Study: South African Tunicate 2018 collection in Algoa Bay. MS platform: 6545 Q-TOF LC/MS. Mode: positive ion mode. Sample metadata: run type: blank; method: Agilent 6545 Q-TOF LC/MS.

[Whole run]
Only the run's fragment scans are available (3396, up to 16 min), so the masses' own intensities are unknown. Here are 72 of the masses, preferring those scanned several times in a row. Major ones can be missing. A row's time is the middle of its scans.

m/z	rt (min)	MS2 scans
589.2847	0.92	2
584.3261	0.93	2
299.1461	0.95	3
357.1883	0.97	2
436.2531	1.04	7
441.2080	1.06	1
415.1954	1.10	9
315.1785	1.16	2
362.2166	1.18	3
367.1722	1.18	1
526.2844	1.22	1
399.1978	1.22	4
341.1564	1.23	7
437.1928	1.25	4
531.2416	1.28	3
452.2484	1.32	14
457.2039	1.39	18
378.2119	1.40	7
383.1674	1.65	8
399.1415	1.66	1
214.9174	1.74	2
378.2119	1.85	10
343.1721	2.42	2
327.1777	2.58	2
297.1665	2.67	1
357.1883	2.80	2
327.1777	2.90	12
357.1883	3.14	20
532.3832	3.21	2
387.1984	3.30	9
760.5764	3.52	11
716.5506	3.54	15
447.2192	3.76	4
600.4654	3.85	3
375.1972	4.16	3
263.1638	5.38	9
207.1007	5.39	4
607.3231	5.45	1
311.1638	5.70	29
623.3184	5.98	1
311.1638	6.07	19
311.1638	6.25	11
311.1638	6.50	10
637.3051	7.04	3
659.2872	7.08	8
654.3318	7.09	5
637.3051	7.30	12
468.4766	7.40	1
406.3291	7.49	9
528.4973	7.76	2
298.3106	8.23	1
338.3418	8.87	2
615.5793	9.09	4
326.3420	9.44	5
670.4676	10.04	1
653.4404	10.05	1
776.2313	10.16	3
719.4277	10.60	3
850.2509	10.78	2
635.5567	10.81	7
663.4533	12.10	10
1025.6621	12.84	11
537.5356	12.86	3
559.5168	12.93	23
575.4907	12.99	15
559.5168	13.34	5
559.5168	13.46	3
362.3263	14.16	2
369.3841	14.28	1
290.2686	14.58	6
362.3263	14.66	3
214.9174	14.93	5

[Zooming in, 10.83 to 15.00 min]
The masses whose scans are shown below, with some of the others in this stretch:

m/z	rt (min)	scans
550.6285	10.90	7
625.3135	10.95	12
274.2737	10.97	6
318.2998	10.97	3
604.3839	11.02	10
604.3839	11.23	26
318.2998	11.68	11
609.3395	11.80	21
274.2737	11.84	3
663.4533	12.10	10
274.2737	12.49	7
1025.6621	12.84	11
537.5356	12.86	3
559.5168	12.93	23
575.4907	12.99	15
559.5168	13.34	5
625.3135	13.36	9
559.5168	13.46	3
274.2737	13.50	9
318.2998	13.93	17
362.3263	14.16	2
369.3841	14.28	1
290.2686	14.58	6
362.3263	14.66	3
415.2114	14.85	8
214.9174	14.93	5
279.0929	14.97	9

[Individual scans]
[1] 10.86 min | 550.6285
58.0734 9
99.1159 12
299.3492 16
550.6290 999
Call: Best ion formula, uncertain: C38H80N+.

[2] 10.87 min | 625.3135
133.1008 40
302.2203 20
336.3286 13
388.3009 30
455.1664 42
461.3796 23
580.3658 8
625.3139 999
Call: Best ion formula, uncertain: C34H50KO8+. This ion alone may not settle the call.

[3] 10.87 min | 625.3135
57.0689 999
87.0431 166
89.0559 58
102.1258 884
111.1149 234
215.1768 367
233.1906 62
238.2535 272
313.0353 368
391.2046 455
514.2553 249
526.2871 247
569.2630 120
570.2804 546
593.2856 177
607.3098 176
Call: Best ion formula, uncertain: C34H50KO8+. This ion alone may not settle the call.

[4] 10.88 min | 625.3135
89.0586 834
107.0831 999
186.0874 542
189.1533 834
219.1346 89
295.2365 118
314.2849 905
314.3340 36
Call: The ion is C34H50KO8+. This ion alone may not settle the call. Much of the strong signal is not assigned to this ion.

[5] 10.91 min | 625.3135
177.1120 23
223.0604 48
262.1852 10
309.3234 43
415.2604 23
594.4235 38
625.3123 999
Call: Tentatively Cc1cc(CCC(=O)OCCOCCOCCOC(=O)CCc2cc(C)c(O)c(C(C)(C)C)c2)cc(C(C)(C)C)c1O (C34H50O8, [M+K]+). This ion alone may not settle the call. Estimated probability 0.52.
Peak formulas, by exact mass: 223.0604 = C11H11O5+; 415.2604 = C24H40KO3+; 625.3123 = precursor

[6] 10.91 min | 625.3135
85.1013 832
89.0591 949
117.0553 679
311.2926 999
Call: Tentatively Cc1cc(CCC(=O)OCCOCCOCCOC(=O)CCc2cc(C)c(O)c(C(C)(C)C)c2)cc(C(C)(C)C)c1O (C34H50O8, [M+K]+). Estimated probability 0.61. Likely class: Benzene and substituted derivatives. This ion alone may not settle the call.
Peak formulas, by exact mass: 85.1013 = C6H13+; 117.0553 = C5H9O3+; 311.2926 = C20H39O2+

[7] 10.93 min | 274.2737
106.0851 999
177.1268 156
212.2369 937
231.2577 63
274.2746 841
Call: The ion is C16H36NO2+.

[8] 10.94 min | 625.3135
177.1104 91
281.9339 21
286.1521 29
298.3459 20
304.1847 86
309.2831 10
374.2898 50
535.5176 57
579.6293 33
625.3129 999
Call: Best ion formula, uncertain: C34H50KO8+. This ion alone may not settle the call.

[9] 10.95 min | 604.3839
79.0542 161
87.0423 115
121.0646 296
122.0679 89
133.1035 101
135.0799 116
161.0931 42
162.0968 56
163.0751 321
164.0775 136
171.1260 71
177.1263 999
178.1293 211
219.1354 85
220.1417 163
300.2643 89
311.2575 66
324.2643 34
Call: Tentatively Cc1cc(CCC(=O)OCCOCCOCCOC(=O)CCc2cc(C)c(O)c(C(C)(C)C)c2)cc(C(C)(C)C)c1O (C34H50O8, [M+NH4]+). Estimated probability 0.70. Likely class: Benzene and substituted derivatives.
Peak formulas, by exact mass: 79.0542 = C6H7+; 121.0646 = C8H9O+; 135.0799 = C9H11O+; 163.0751 = C10H11O2+; 177.1263 = C12H17O+; 311.2575 = C19H35O3+
Structure candidates for C34H50O8 [M+NH4]+, most likely first: Cc1cc(CCC(=O)OCCOCCOCCOC(=O)CCc2cc(C)c(O)c(C(C)(C)C)c2)cc(C(C)(C)C)c1O, p=0.70; Cc1cc(CCC(=O)OCCOCCOCCOC(=O)CCc2cc(C)c(O)c(C(C)(C)C)c2)cc(CC(C)C)c1O, p=0.03; something else, p=0.27

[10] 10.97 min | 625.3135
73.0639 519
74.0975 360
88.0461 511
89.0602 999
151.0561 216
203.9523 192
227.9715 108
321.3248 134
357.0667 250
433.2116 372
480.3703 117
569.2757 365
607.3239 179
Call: Best ion formula, uncertain: C34H50KO8+. This ion alone may not settle the call. Much of the strong signal is not assigned to this ion.

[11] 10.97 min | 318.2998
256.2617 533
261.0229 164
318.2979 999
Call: The ion is C18H40NO3+. A better scan would help confirm this.

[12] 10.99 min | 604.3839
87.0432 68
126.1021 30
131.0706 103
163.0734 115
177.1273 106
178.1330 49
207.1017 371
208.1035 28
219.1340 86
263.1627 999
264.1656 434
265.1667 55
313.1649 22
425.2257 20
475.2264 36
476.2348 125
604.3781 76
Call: [M+NH4]+ of C34H50O8, probably Cc1cc(CCC(=O)OCCOCCOCCOC(=O)CCc2cc(C)c(O)c(C(C)(C)C)c2)cc(C(C)(C)C)c1O. Estimated probability 0.73. Likely class: Benzene and substituted derivatives.
Peak formulas, by exact mass: 87.0432 = C4H7O2+; 131.0706 = C6H11O3+; 177.1273 = C12H17O+ (*Cc1cc(C)c(O)c(C(C)(C)C)c1); 207.1017 = C12H15O3+; 263.1627 = C16H23O3+ (*CCOC(=O)CCc1cc(C)c(O)c(C(C)(C)C)c1); 604.3781 = precursor
Structure candidates for C34H50O8 [M+NH4]+, most likely first: Cc1cc(CCC(=O)OCCOCCOCCOC(=O)CCc2cc(C)c(O)c(C(C)(C)C)c2)cc(C(C)(C)C)c1O, p=0.73; Cc1cc(O)c(C(C)(C)C)cc1CCC(=O)OCCOCCOCCOC(=O)CCc1cc(C(C)(C)C)c(O)cc1C, p=0.05; something else, p=0.22

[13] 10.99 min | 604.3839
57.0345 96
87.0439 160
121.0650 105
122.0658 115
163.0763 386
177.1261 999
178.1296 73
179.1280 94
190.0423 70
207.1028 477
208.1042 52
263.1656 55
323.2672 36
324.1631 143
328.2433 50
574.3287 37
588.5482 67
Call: The ion is C34H54NO8+. A better scan would help confirm this.

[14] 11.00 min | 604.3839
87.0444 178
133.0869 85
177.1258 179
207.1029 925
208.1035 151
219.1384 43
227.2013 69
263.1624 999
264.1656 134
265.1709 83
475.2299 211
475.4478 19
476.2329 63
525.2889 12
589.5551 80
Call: The ion is C34H54NO8+. A better scan would help confirm this.

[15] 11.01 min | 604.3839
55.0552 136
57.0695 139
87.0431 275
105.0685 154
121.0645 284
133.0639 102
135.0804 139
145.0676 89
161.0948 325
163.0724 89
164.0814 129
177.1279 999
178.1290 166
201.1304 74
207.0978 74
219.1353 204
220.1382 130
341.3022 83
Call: Tentatively Cc1cc(CCC(=O)OCCOCCOCCOC(=O)CCc2cc(C)c(O)c(C(C)(C)C)c2)cc(C(C)(C)C)c1O (C34H50O8, [M+NH4]+). Estimated probability 0.65. Likely class: Benzene and substituted derivatives. A better scan would help confirm this.
Peak formulas, by exact mass: 55.0552 = C4H7+; 57.0695 = C4H9+; 87.0431 = C4H7O2+; 121.0645 = C8H9O+; 133.0639 = C9H9O+; 135.0804 = C9H11O+; 177.1279 = C12H17O+
Structure candidates for C34H50O8 [M+NH4]+, most likely first: Cc1cc(CCC(=O)OCCOCCOCCOC(=O)CCc2cc(C)c(O)c(C(C)(C)C)c2)cc(C(C)(C)C)c1O, p=0.65; Cc1cc(O)c(C(C)(C)C)cc1CCC(=O)OCCOCCOCCOC(=O)CCc1cc(C(C)(C)C)c(O)cc1C, p=0.03; CCCCc1cc(CCC(=O)OCCOCCOCCOC(=O)CCc2cc(C)c(O)c(CCCC)c2)cc(C)c1O, p=0.03; something else, p=0.29

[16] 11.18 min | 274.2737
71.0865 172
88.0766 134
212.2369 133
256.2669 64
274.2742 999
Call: Likely formula C16H35NO2 ([M+H]+, ion C16H36NO2+). Estimated probability 0.95.
Peak formulas, by exact mass: 71.0865 = C5H11+; 88.0766 = C4H10NO+ loss of C12H26O; 212.2369 = C14H30N+ loss of C2H6O2; 274.2742 = precursor
Structure candidates, most likely first: Lauryldiethanolamine, CCCCCCCCCCCCN(CCO)CCO as [M+H]+, p=0.32; Palmitic acid, CCCCCCCCCCCCCCCC(=O)O as [M+NH4]+, p=0.08; something else, p=0.60

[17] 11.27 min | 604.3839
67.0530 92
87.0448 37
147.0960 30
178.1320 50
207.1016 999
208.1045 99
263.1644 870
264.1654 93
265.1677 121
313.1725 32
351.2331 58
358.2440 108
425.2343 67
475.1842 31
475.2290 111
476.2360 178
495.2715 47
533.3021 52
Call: Likely formula C34H50O8 ([M+NH4]+, ion C34H54NO8+). A better scan would help confirm this. Estimated probability 0.75.
Peak formulas, by exact mass: 207.1016 = C12H15O3+; 263.1644 = C16H23O3+; 351.2331 = C24H31O2+

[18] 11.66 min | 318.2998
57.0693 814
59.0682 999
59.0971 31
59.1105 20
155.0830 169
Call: Best ion formula, uncertain: C18H40NO3+. Much of the strong signal is not assigned to this ion.

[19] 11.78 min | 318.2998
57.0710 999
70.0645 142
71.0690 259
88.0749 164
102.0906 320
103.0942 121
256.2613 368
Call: Best ion formula, uncertain: C18H40NO3+.

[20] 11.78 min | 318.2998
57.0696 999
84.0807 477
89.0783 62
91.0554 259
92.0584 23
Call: The ion is C18H40NO3+. Estimated probability 0.96.
Peak formulas, by exact mass: 57.0696 = C4H9+; 84.0807 = C5H10N+
Structure candidates for C18H36O3 [M+NH4]+, most likely first: 14-hydroxyoctadecanoic acid, CCCCC(O)CCCCCCCCCCCCC(=O)O, p=0.09; 2-hydroxyoctadecanoate, CCCCCCCCCCCCCCCCC(O)C(=O)O, p=0.06; something else, p=0.85

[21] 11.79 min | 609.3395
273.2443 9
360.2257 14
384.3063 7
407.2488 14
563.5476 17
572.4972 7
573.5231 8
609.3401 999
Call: Best ion formula, uncertain: C34H50NaO8+. A better scan would help confirm this.

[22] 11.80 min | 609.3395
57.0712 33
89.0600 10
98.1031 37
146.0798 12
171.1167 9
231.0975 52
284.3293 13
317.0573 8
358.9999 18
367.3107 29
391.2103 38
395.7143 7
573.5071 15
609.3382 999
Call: Best ion formula, uncertain: C34H50NaO8+. A better scan would help confirm this.

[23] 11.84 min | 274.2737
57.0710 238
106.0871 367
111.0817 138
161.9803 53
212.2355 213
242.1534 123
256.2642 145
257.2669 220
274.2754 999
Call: Likely formula C16H35NO2 ([M+H]+, ion C16H36NO2+).

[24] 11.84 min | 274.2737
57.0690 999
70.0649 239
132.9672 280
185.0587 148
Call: The ion is C16H36NO2+. Estimated probability 1.00. Likely class: Fatty Acyls.
Peak formulas, by exact mass: 57.0690 = C4H9+; 70.0649 = C4H8N+
Structure candidates for C16H32O2 [M+NH4]+, most likely first: Octyl octanoate, CCCCCCCCOC(=O)CCCCCCC, p=0.25; octyl 6-methylheptanoate, CCCCCCCCOC(=O)CCCCC(C)C, p=0.04; something else, p=0.71

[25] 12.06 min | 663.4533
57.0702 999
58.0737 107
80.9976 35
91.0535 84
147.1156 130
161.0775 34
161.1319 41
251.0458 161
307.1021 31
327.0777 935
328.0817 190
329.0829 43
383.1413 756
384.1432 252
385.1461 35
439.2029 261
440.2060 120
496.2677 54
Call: Likely formula C42H63O4P ([M+H]+, ion C42H64O4P+). Estimated probability 0.96. Likely class: Organic phosphoric acids and derivatives.
Peak formulas, by exact mass: 57.0702 = C4H9+; 91.0535 = C7H7+; 161.1319 = C12H17+; 251.0458 = C12H12O4P+; 327.0777 = C18H16O4P+; 383.1413 = C22H24O4P+; 439.2029 = C26H32O4P+
Structure candidates for C42H63O4P [M+H]+, most likely first: Tris(2,4-di-tert-butylphenyl)phosphate, CC(C)(C)c1ccc(OP(=O)(Oc2ccc(C(C)(C)C)cc2C(C)(C)C)Oc2ccc(C(C)(C)C)cc2C(C)(C)C)c(C(C)(C)C)c1, p=0.47; tris[2-(2,4,4-trimethylpentan-2-yl)phenyl] phosphate, CC(C)(C)CC(C)(C)c1ccccc1OP(=O)(Oc1ccccc1C(C)(C)CC(C)(C)C)Oc1ccccc1C(C)(C)CC(C)(C)C, p=0.05; something else, p=0.48

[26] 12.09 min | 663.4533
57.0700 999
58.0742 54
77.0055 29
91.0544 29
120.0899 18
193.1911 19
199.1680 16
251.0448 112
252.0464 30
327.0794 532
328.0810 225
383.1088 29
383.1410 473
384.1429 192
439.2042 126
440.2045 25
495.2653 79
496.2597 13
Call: Likely formula C42H63O4P ([M+H]+, ion C42H64O4P+). Estimated probability 0.95. Likely class: Organic phosphoric acids and derivatives.
Peak formulas, by exact mass: 57.0700 = C4H9+; 383.1410 = C22H24O4P+; 439.2042 = C26H32O4P+; 495.2653 = C30H40O4P+ loss of C12H24
Structure candidates for C42H63O4P [M+H]+, most likely first: Tris(2,4-di-tert-butylphenyl)phosphate, CC(C)(C)c1ccc(OP(=O)(Oc2ccc(C(C)(C)C)cc2C(C)(C)C)Oc2ccc(C(C)(C)C)cc2C(C)(C)C)c(C(C)(C)C)c1, p=0.46; tris[2-(2,4,4-trimethylpentan-2-yl)phenyl] phosphate, CC(C)(C)CC(C)(C)c1ccccc1OP(=O)(Oc1ccccc1C(C)(C)CC(C)(C)C)Oc1ccccc1C(C)(C)CC(C)(C)C, p=0.05; something else, p=0.49

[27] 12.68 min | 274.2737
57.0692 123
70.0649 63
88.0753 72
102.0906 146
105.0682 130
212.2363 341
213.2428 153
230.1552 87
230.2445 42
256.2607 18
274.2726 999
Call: Likely formula C16H35NO2 ([M+H]+, ion C16H36NO2+). Estimated probability 0.90.
Peak formulas, by exact mass: 57.0692 = C4H9+; 70.0649 = C4H8N+; 88.0753 = C4H10NO+ loss of C12H26O; 102.0906 = C5H12NO+ loss of C11H24O; 212.2363 = C14H30N+ loss of C2H6O2; 274.2726 = precursor
Structure candidates, most likely first: Lauryldiethanolamine, CCCCCCCCCCCCN(CCO)CCO as [M+H]+, p=0.45; Palmitic acid, CCCCCCCCCCCCCCCC(=O)O as [M+NH4]+, p=0.10; something else, p=0.45

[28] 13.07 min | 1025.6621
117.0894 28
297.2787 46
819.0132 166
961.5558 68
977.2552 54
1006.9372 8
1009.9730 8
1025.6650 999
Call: Best ion formula, uncertain: C54H99NaO14P+. This ion alone may not settle the call.

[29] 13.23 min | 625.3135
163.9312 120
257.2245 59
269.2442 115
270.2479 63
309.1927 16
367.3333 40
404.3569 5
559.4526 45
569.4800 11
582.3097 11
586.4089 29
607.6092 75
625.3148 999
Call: The ion is C34H50KO8+. This ion alone may not settle the call.

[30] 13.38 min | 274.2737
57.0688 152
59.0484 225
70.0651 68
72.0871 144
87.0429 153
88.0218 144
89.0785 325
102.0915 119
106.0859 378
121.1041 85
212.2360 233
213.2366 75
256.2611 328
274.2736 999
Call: Tentatively Lauryldiethanolamine, CCCCCCCCCCCCN(CCO)CCO or a related isomer (C16H35NO2, [M+H]+).

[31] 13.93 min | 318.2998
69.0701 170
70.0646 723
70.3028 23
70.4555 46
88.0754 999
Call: Likely formula C18H39NO3 ([M+H]+, ion C18H40NO3+). Estimated probability 0.73.
Peak formulas, by exact mass: 69.0701 = C5H9+; 70.0646 = C4H8N+; 88.0754 = C4H10NO+
Structure candidates for C18H36O3 [M+NH4]+, most likely first: 15-propoxypentadecanoic acid, CCCOCCCCCCCCCCCCCCC(=O)O, p=0.07; 16-ethoxyhexadecanoic acid, CCOCCCCCCCCCCCCCCCC(=O)O, p=0.05; 10(S)-Hydroxyoctadecanoic acid, CCCCCCCCC(O)CCCCCCCCC(=O)O, p=0.05; something else, p=0.83

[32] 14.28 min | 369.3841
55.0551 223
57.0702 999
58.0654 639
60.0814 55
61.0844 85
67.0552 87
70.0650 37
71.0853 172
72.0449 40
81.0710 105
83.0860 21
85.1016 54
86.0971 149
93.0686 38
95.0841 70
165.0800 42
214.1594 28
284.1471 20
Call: Tentatively Stearamidopropyl dimethylamine, CCCCCCCCCCCCCCCCCC(=O)NCCCN(C)C or a related isomer (C23H48N2O, [M+H]+). Estimated probability 0.68. Likely class: Fatty Acyls.
Peak formulas, by exact mass: 55.0551 = C4H7+; 57.0702 = C4H9+; 58.0654 = C3H8N+; 60.0814 = C3H10N+; 71.0853 = C5H11+; 85.1016 = C6H13+; 86.0971 = C5H12N+

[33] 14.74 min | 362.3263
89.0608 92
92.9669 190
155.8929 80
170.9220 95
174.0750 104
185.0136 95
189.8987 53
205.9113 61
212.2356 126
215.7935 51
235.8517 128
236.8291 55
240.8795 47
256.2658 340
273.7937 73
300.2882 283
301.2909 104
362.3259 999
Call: Best ion formula, uncertain: C20H44NO4+. A better scan would help confirm this.

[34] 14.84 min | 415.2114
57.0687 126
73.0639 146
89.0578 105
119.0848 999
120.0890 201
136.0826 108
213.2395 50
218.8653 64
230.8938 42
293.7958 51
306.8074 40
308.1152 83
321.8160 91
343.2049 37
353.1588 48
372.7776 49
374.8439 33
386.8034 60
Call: Best ion formula, uncertain: C24H31O6+. Estimated probability 0.66.
Peak formulas, by exact mass: 73.0639 = C4H9O+; 119.0848 = C9H11+
Structure candidates for C24H32O7 [M+H-H2O]+, most likely first: Schizandrin, COc1cc2c(c(OC)c1OC)-c1c(cc(OC)c(OC)c1OC)CC(C)(O)C(C)C2, p=0.19; something else, p=0.81

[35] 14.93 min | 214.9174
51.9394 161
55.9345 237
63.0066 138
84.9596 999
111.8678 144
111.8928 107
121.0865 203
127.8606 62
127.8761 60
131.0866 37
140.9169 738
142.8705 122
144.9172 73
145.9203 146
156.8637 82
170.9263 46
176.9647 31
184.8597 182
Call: Reads as inorganic or metal-containing ion. Estimated probability 0.65.

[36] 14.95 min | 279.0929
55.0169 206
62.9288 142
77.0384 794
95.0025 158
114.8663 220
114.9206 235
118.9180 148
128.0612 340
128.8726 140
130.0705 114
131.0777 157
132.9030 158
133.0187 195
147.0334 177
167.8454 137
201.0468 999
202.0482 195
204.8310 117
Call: Best structure, with high confidence: Triphenylphosphine oxide, O=P(c1ccccc1)(c1ccccc1)c1ccccc1 (C18H15OP, [M+H]+).

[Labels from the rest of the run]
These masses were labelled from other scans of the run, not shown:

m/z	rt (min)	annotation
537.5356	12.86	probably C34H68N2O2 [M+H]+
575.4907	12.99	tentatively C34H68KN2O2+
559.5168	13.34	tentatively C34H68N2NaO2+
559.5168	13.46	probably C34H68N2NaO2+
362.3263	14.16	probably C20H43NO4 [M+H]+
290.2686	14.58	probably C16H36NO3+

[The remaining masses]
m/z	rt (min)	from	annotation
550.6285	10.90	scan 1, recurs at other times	tentatively C38H80N+ (perhaps background, or a peak's tail)
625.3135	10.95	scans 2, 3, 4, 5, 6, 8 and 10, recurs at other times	tentatively Cc1cc(CCC(=O)OCCOCCOCCOC(=O)CCc2cc(C)c(O)c(C(C)(C)C)c2)cc(C(C)(C)C)c1O, C34H50O8 [M+K]+, usually a lab contaminant (perhaps background, or a peak's tail)
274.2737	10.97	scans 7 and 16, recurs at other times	probably C16H35NO2 [M+H]+ (perhaps background, or a peak's tail)
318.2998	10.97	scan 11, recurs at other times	probably C18H40NO3+ (perhaps background, or a peak's tail)
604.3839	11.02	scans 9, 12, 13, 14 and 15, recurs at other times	likely Cc1cc(CCC(=O)OCCOCCOCCOC(=O)CCc2cc(C)c(O)c(C(C)(C)C)c2)cc(C(C)(C)C)c1O, C34H50O8 [M+NH4]+, usually a lab contaminant (perhaps background, or a peak's tail)
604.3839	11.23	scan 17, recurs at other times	probably C34H50O8 [M+NH4]+ (perhaps background, or a peak's tail)
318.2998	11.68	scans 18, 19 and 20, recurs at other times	tentatively C18H40NO3+ (the spectrum may be mixed) (perhaps background, or a peak's tail)
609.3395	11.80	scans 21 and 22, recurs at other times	tentatively C34H50NaO8+ (perhaps background, or a peak's tail)
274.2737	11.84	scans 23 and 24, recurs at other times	probably C16H35NO2 [M+H]+ (perhaps background, or a peak's tail)
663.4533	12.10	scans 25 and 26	probably C42H63O4P [M+H]+
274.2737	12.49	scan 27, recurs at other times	probably C16H35NO2 [M+H]+ (perhaps background, or a peak's tail)
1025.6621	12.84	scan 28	tentatively C54H99NaO14P+
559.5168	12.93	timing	probably [M+Na]+ of the molecule that gives 537.5356 (C34H68N2O2)
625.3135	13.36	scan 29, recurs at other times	probably C34H50KO8+ (perhaps background, or a peak's tail)
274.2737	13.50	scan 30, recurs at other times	tentatively Lauryldiethanolamine or an isomer, C16H35NO2 [M+H]+, usually a lab contaminant (perhaps background, or a peak's tail)
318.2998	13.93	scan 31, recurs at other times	probably C18H39NO3 [M+H]+ (perhaps background, or a peak's tail)
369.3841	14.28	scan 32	tentatively Stearamidopropyl dimethylamine or an isomer, C23H48N2O [M+H]+, usually a lab contaminant
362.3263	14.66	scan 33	tentatively C20H44NO4+
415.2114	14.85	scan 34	tentatively C24H31O6+
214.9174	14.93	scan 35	probably an inorganic or metal-containing ion
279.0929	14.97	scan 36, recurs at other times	likely Triphenylphosphine oxide, C18H15OP [M+H]+, usually a lab contaminant (perhaps background, or a peak's tail)

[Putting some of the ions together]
- At 12.86 min, 2 masses probably come from one molecule, C34H68N2O2: 537.5356 [M+H]+ and 559.5168 [M+Na]+.